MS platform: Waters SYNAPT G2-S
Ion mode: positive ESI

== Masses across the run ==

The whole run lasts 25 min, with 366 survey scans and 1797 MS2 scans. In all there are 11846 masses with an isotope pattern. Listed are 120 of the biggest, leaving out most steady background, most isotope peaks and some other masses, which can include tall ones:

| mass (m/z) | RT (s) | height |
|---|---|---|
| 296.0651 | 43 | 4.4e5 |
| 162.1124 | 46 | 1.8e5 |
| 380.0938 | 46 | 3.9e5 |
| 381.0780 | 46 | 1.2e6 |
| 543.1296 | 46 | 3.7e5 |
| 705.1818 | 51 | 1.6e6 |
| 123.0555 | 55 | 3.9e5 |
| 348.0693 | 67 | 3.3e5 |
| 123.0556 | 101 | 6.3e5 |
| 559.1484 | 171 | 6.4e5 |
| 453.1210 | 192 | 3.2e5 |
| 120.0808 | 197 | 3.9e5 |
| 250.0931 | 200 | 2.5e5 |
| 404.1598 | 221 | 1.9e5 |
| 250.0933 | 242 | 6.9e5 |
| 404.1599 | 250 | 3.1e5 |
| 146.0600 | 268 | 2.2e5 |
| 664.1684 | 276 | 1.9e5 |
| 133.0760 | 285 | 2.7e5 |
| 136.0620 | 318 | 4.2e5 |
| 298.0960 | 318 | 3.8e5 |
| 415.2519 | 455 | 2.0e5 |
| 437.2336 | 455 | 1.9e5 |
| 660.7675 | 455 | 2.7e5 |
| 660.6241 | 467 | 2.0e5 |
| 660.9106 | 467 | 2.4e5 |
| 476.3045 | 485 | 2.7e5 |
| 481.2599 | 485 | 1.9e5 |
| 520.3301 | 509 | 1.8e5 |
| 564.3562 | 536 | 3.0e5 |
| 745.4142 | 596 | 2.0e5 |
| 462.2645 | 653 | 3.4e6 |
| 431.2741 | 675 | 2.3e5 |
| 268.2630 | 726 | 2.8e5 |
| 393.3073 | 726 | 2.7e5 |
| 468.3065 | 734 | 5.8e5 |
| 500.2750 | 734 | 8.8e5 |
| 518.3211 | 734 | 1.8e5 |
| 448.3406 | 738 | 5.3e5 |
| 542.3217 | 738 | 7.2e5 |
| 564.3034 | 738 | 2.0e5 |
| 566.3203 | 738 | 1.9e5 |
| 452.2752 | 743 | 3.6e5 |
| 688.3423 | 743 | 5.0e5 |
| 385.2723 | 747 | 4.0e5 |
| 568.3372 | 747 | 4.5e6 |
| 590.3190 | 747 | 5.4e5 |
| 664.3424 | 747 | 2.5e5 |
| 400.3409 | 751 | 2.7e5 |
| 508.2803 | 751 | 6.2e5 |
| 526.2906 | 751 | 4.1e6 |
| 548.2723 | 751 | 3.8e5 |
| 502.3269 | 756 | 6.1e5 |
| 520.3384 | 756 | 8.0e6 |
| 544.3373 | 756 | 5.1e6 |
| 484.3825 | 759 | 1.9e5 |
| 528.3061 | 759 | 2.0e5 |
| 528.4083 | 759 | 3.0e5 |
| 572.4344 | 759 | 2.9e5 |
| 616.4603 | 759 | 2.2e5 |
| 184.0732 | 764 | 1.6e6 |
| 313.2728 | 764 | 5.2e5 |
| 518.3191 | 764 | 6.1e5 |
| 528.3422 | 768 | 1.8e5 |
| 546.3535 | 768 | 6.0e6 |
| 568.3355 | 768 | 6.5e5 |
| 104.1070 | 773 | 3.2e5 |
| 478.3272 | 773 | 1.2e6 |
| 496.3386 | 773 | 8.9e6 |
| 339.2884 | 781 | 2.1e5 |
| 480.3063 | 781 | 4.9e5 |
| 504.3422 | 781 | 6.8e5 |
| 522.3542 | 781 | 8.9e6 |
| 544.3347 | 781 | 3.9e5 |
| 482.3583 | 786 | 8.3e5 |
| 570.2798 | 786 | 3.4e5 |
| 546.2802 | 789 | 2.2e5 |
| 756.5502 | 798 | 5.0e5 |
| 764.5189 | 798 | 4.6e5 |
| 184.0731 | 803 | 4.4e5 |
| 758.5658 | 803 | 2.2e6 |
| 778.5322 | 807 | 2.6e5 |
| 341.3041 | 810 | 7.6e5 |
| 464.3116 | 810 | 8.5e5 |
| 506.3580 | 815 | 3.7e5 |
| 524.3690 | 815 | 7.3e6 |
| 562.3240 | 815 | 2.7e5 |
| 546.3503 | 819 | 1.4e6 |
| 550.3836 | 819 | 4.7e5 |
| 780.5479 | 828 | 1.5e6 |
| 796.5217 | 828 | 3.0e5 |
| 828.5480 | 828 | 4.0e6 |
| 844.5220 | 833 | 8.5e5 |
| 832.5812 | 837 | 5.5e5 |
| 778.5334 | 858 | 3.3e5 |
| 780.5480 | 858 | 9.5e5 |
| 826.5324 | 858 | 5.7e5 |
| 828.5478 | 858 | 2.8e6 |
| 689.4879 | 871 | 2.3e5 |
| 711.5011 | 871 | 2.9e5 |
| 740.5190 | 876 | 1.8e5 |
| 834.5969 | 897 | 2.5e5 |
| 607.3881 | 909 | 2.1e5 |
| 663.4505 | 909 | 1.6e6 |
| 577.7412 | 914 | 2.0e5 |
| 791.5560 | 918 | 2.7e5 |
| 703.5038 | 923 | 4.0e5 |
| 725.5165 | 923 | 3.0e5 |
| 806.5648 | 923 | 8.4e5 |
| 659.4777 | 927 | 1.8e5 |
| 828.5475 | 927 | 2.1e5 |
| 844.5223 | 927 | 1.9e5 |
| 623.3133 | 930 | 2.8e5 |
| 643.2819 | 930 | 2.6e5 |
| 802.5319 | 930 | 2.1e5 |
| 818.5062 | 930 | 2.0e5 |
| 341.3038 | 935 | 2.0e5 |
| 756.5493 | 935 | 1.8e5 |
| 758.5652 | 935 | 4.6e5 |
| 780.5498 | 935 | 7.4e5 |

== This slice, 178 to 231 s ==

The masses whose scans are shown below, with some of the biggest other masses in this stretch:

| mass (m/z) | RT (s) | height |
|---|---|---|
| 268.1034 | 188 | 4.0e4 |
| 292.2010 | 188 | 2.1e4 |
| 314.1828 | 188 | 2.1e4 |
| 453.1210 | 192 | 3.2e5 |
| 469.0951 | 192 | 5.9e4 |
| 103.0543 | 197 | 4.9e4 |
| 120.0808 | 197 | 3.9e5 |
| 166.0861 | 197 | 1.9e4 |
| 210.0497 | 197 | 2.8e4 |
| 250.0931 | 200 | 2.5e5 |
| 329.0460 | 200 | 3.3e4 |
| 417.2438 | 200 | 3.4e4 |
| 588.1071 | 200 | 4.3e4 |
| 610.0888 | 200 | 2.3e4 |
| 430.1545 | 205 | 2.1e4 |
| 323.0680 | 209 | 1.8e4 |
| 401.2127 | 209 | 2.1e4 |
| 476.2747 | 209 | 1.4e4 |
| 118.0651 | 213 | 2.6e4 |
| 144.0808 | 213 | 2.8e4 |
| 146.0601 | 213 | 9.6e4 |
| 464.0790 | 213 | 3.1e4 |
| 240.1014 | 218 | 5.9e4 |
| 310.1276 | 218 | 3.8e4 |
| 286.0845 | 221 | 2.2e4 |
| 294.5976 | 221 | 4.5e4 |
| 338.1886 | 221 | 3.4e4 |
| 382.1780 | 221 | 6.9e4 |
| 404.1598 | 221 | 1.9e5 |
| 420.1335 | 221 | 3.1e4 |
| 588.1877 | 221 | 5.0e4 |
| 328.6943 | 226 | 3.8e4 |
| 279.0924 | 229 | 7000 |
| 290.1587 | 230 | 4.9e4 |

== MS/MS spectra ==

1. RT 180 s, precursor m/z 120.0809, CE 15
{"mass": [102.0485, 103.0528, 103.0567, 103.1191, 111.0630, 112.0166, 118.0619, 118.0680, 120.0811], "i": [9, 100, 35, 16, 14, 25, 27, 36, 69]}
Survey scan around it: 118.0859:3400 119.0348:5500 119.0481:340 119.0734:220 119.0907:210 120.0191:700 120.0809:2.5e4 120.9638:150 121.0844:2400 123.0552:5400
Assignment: Ion formula C8H10N+; adduct and structure open. A better scan would help confirm this.

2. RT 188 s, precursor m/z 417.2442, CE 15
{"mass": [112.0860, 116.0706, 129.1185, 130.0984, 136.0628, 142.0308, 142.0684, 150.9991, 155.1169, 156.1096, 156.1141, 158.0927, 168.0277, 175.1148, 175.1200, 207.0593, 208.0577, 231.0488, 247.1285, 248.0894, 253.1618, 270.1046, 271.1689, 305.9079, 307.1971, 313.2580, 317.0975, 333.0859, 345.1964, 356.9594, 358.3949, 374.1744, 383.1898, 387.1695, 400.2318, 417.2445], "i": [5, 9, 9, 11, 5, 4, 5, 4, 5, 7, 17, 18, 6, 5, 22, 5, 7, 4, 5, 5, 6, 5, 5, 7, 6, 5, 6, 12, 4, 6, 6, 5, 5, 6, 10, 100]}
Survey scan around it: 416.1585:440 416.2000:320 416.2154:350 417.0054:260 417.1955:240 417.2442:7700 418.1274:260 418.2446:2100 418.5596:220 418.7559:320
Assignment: Ion C17H33N6O6+, likely [M+H]+ of C17H32N6O6; structure open. A better scan would help confirm this.
Peaks: 417.2445: precursor; 307.1971: C12H27N4O5+; 271.1689: C16H21N3O+•; 253.1618: C7H21N6O4+; 247.1285: C10H19N2O5+; 231.0488: C7H9N3O6+•; 208.0577: C5H10N3O6+; 168.0277: C5H4N4O3+•; 158.0927: C6H12N3O2+; 156.1141: C7H14N3O+; 150.9991: C2H3N2O6+; 130.0984: C5H12N3O+; 116.0706: C5H10NO2+

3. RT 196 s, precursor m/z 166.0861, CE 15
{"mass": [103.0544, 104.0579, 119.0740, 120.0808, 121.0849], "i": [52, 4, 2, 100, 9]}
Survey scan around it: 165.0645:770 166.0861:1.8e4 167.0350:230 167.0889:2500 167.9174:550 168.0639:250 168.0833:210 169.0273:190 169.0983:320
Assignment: Likely Phenylalanine, NC(Cc1ccccc1)C(=O)O or a close isomer (C9H11NO2, [M+H]+).
Ranked candidates for C9H11NO2 [M+H]+: Phenylalanine, NC(Cc1ccccc1)C(=O)O: 0.47; something else: 0.53
Peaks: 120.0808: C8H10N+ (loss of CH2O2); 103.0544: C8H7+ (loss of CH5NO2)

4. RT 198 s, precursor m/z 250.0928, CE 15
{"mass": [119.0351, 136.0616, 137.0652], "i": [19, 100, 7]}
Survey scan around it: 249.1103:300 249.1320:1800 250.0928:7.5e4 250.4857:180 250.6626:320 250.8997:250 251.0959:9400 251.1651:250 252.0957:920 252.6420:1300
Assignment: Best ion formula, uncertain: C10H12N5O3+. Another ion of the same compound would help confirm this.
Peaks: 136.0616: C5H6N5+; 119.0351: C5H3N4+

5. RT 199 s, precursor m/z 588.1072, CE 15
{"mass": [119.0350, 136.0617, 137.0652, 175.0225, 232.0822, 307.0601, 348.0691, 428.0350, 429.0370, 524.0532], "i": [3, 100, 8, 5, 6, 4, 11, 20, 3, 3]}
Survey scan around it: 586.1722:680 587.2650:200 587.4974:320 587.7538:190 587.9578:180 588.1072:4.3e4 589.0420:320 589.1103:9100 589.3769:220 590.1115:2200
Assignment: [M+H]+ of C17H27N5O14P2; a weak lead is CCOC1OC(COP(=O)(O)OP(=O)(O)OCC2OC(n3cnc4c(N)ncnc43)C(O)C2O)C(O)C1O or something close to it.
Peaks: 136.0617: C5H6N5+

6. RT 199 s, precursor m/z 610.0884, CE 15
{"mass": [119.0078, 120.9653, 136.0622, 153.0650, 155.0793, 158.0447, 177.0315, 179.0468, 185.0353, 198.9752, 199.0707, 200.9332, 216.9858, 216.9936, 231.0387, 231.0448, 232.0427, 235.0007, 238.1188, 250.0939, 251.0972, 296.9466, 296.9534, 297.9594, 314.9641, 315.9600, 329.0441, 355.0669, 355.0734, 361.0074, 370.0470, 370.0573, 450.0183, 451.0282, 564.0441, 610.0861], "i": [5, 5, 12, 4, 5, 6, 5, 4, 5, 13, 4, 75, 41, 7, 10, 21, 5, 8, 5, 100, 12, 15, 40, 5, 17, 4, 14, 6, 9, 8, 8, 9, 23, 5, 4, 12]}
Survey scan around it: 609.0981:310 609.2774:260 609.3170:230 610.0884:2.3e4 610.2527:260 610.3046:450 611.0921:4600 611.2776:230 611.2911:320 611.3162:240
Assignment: Comes out with scan 5, and together they fit one molecule, C17H27N5O14P2, as [M+H]+ there and [M+Na]+ here. [M+Na]+ of C17H27N5O14P2; a weak lead is CCOC1OC(COP(=O)(O)OP(=O)(O)OCC2OC(n3cnc4c(N)ncnc43)C(O)C2O)C(O)C1O or something close to it. Likely class: Purine nucleotides.
Peaks: 610.0861: precursor; 198.9752: C2H4N2O7P+; 155.0793: C5H12N2NaO2+; 136.0622: C5H6N5+; 119.0078: C2H3N2O4+

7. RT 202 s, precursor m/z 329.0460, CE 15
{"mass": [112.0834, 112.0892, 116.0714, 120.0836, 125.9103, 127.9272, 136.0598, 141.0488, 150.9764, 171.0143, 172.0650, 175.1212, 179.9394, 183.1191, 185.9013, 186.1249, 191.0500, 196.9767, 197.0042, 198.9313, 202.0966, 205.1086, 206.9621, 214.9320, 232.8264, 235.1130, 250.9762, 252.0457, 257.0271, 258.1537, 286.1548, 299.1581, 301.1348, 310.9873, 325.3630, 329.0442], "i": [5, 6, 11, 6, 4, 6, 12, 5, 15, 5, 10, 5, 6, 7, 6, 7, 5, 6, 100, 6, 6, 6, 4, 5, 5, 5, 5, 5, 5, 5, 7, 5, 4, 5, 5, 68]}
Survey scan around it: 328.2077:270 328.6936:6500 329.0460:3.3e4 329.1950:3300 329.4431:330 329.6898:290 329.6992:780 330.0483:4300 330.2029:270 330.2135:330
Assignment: Neutral losses: C5H8O4 to 197.0042. Small ions: 116.0714 C5H10NO2+. No confident formula. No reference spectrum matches.

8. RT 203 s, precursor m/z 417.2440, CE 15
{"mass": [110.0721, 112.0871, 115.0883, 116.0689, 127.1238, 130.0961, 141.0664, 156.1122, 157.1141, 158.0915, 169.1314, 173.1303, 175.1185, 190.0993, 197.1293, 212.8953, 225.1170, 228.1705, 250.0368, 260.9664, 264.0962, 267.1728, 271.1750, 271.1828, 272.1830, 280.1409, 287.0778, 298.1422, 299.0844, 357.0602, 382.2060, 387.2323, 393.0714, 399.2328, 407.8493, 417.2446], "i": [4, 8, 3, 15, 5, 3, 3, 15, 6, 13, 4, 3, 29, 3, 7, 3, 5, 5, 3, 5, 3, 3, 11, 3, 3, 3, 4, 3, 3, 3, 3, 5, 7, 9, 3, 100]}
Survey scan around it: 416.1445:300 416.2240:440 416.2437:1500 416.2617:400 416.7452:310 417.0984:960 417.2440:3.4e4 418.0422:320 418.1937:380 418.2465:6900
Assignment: Ion C17H33N6O6+, likely [M+H]+ of C17H32N6O6; structure open. A better scan would help confirm this.
Peaks: 417.2446: precursor; 280.1409: C14H20N2O4+•; 271.1750: C12H23N4O3+; 228.1705: C11H22N3O2+; 197.1293: C10H17N2O2+; 175.1185: C6H15N4O2+; 141.0664: C6H9N2O2+; 127.1238: C7H15N2+; 112.0871: C5H10N3+; 110.0721: C5H8N3+

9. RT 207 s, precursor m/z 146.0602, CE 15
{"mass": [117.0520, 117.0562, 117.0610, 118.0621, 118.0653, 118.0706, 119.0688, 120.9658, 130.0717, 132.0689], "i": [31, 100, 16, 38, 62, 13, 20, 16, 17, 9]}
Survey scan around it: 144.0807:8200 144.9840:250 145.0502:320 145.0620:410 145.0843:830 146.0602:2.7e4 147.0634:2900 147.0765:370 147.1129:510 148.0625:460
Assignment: Ion formula C9H8NO+; adduct and structure open. A better scan would help confirm this.

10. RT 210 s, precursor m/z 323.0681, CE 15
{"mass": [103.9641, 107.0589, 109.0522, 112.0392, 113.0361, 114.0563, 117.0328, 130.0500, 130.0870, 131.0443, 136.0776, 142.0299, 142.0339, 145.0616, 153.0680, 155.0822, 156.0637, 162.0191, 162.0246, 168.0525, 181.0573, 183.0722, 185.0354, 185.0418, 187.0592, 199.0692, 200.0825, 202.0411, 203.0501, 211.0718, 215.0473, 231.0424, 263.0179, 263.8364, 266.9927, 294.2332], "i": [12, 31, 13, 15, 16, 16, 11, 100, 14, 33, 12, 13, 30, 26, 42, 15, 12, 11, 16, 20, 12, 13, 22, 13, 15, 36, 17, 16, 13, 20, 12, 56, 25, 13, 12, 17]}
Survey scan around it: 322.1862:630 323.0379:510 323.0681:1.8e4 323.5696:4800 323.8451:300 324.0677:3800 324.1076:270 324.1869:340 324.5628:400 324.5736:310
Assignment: Small ions: 130.0870 C6H12NO2+, 130.0500 C5H8NO3+, 112.0392 C5H6NO2+. No confident formula. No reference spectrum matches.

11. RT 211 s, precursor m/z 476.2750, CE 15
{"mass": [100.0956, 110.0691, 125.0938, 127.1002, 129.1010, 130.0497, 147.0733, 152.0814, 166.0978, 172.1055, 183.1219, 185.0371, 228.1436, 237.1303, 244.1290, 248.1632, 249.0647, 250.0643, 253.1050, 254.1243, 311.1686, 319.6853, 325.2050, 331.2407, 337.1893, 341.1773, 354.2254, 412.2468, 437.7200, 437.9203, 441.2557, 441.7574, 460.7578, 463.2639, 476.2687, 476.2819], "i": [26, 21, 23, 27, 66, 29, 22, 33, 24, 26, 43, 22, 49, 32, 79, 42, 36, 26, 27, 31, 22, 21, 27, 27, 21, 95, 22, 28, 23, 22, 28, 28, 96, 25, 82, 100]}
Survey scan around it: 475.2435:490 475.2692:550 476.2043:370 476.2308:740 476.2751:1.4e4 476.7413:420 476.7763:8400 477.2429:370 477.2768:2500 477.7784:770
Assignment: Reads as multiply charged ion. Another ion of the same compound would help confirm this. The spectrum may be mixed.

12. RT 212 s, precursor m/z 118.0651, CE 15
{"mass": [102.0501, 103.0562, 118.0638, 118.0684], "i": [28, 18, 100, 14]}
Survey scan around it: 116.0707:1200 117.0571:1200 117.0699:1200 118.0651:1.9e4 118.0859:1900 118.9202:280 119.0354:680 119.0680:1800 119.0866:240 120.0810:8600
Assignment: Elutes with scan 9, whose fragments include this mass, so it may be a piece broken off in the ion source. From this scan alone: Ion formula C8H8N+; adduct and structure open. May be an in-source fragment.

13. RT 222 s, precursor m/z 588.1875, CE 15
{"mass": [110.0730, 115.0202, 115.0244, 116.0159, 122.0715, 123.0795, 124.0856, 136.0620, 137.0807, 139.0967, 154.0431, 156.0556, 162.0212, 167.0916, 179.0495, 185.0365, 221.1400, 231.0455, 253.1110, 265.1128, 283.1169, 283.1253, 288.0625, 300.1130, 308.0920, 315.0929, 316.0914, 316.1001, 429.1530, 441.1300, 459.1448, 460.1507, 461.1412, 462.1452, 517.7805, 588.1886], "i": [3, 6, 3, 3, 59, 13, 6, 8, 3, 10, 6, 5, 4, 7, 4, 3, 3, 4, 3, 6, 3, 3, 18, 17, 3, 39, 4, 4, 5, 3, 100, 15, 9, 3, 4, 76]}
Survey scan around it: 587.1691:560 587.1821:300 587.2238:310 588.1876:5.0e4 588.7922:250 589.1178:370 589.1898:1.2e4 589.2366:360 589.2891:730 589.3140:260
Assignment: Ion C22H34N7O8S2+, likely [M+H]+ of C22H33N7O8S2; structure open.
Ranked candidates for C22H33N7O8S2 [M+H]+: CC(=C(CCO)SSCC(NC(=O)CCC(N)C(=O)O)C(=O)NCC(=O)O)N(C=O)Cc1cnc(C)nc1N (in silico): 0.15; something else: 0.85
Peaks: 588.1886: precursor; 459.1448: C20H23N6O5S+; 265.1128: C12H17N4OS+; 167.0916: C6H15O5+; 154.0431: C6H8N3S+; 136.0620: C5H6N5+; 122.0715: C6H8N3+

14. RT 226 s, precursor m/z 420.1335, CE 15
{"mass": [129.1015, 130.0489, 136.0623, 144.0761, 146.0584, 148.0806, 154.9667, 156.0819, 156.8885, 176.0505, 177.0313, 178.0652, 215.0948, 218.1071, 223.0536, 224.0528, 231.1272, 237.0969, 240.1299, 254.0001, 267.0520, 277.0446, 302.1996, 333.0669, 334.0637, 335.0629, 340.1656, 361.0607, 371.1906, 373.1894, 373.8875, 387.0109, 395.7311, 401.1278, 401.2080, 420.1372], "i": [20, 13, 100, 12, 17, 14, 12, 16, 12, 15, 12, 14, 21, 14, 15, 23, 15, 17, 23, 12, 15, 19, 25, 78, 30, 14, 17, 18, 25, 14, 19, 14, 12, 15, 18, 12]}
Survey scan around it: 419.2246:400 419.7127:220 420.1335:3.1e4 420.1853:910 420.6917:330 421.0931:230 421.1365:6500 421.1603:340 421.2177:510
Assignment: Neutral losses: C3H9N to 361.0607. Small ions: 144.0761 C5H10N3O2+. No confident formula. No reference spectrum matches.

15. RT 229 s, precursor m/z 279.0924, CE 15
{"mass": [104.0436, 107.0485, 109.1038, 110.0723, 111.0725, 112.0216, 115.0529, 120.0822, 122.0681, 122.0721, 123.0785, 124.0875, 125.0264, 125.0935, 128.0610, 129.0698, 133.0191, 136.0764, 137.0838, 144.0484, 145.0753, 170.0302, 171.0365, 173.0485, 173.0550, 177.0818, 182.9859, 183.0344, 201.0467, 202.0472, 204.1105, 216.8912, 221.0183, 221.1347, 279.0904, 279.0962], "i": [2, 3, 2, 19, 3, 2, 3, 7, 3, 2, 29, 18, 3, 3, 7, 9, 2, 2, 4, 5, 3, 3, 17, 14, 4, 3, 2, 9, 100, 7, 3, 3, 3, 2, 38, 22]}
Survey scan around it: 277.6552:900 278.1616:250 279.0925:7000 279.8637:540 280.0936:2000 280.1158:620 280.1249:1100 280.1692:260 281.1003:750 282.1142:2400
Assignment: [M+H]+ of C18H15OP; best candidate, uncertain: Triphenylphosphine oxide, O=P(c1ccccc1)(c1ccccc1)c1ccccc1. Likely class: Benzene and substituted derivatives.
Ranked candidates for C18H15OP [M+H]+: Triphenylphosphine oxide, O=P(c1ccccc1)(c1ccccc1)c1ccccc1: 0.58; something else: 0.42
Peaks: 279.0962: precursor; 279.0904: precursor; 201.0467: C12H10OP+ (loss of C6H6)

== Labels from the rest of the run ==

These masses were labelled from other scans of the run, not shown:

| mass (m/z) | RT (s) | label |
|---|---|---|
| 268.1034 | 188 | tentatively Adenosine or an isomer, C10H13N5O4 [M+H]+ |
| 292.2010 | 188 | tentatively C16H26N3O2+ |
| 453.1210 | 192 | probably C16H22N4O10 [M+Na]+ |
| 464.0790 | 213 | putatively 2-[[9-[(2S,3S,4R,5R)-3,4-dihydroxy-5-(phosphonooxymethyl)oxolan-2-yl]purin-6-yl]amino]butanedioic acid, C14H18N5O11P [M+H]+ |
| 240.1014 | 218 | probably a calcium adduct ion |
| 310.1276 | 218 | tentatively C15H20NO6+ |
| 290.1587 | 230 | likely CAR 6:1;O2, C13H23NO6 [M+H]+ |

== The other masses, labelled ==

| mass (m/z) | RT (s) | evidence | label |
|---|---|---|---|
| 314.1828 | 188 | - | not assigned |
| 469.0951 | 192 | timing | probably [M+K]+ of the molecule that gives 453.1210 (C16H22N4O10) |
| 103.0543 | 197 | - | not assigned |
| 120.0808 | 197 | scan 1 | probably C8H10N+ |
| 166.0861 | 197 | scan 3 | likely Phenylalanine or an isomer, C9H11NO2 [M+H]+ |
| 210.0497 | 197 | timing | probably [M+2Na-H]+ of the molecule that gives 166.0861 (likely Phenylalanine or an isomer) |
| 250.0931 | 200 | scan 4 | tentatively C10H12N5O3+ |
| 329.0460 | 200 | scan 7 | not assigned |
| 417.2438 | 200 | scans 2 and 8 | probably C17H32N6O6 [M+H]+ |
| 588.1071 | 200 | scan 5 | tentatively CCOC1OC(COP(=O)(O)OP(=O)(O)OCC2OC(n3cnc4c(N)ncnc43)C(O)C2O)C(O)C1O or an isomer, C17H27N5O14P2 [M+H]+ |
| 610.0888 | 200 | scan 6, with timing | probably [M+Na]+ of the molecule that gives 588.1071 (C17H27N5O14P2) |
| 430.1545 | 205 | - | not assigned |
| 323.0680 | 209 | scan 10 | not assigned |
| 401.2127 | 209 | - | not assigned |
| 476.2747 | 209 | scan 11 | probably a multiply charged ion |
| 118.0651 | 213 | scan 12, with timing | C8H8N+, probably an in-source fragment of the molecule that gives 146.0601 (C9H8NO+) |
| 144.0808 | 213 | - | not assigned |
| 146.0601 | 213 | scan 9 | probably C9H8NO+ |
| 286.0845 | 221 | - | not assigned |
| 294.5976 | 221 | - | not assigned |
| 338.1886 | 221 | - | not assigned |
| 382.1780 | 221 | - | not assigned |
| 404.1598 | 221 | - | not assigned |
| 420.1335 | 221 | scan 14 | not assigned |
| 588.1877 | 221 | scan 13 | probably C22H33N7O8S2 [M+H]+ |
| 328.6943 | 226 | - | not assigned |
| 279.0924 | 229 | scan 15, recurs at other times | tentatively Triphenylphosphine oxide, C18H15OP [M+H]+, usually a lab contaminant (perhaps background, or a peak's tail) |

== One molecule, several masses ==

- At 192 s, 2 masses probably come from one molecule, C16H22N4O10: 453.1210 [M+Na]+ and 469.0951 [M+K]+.
- At 197 s, 2 masses probably come from one molecule, likely Phenylalanine or an isomer (C9H11NO2): 166.0861 [M+H]+ and 210.0497 [M+2Na-H]+.
- At 200 s, 2 masses probably come from one molecule, tentatively CCOC1OC(COP(=O)(O)OP(=O)(O)OCC2OC(n3cnc4c(N)ncnc43)C(O)C2O)C(O)C1O or an isomer (C17H27N5O14P2): 588.1071 [M+H]+ and 610.0888 [M+Na]+.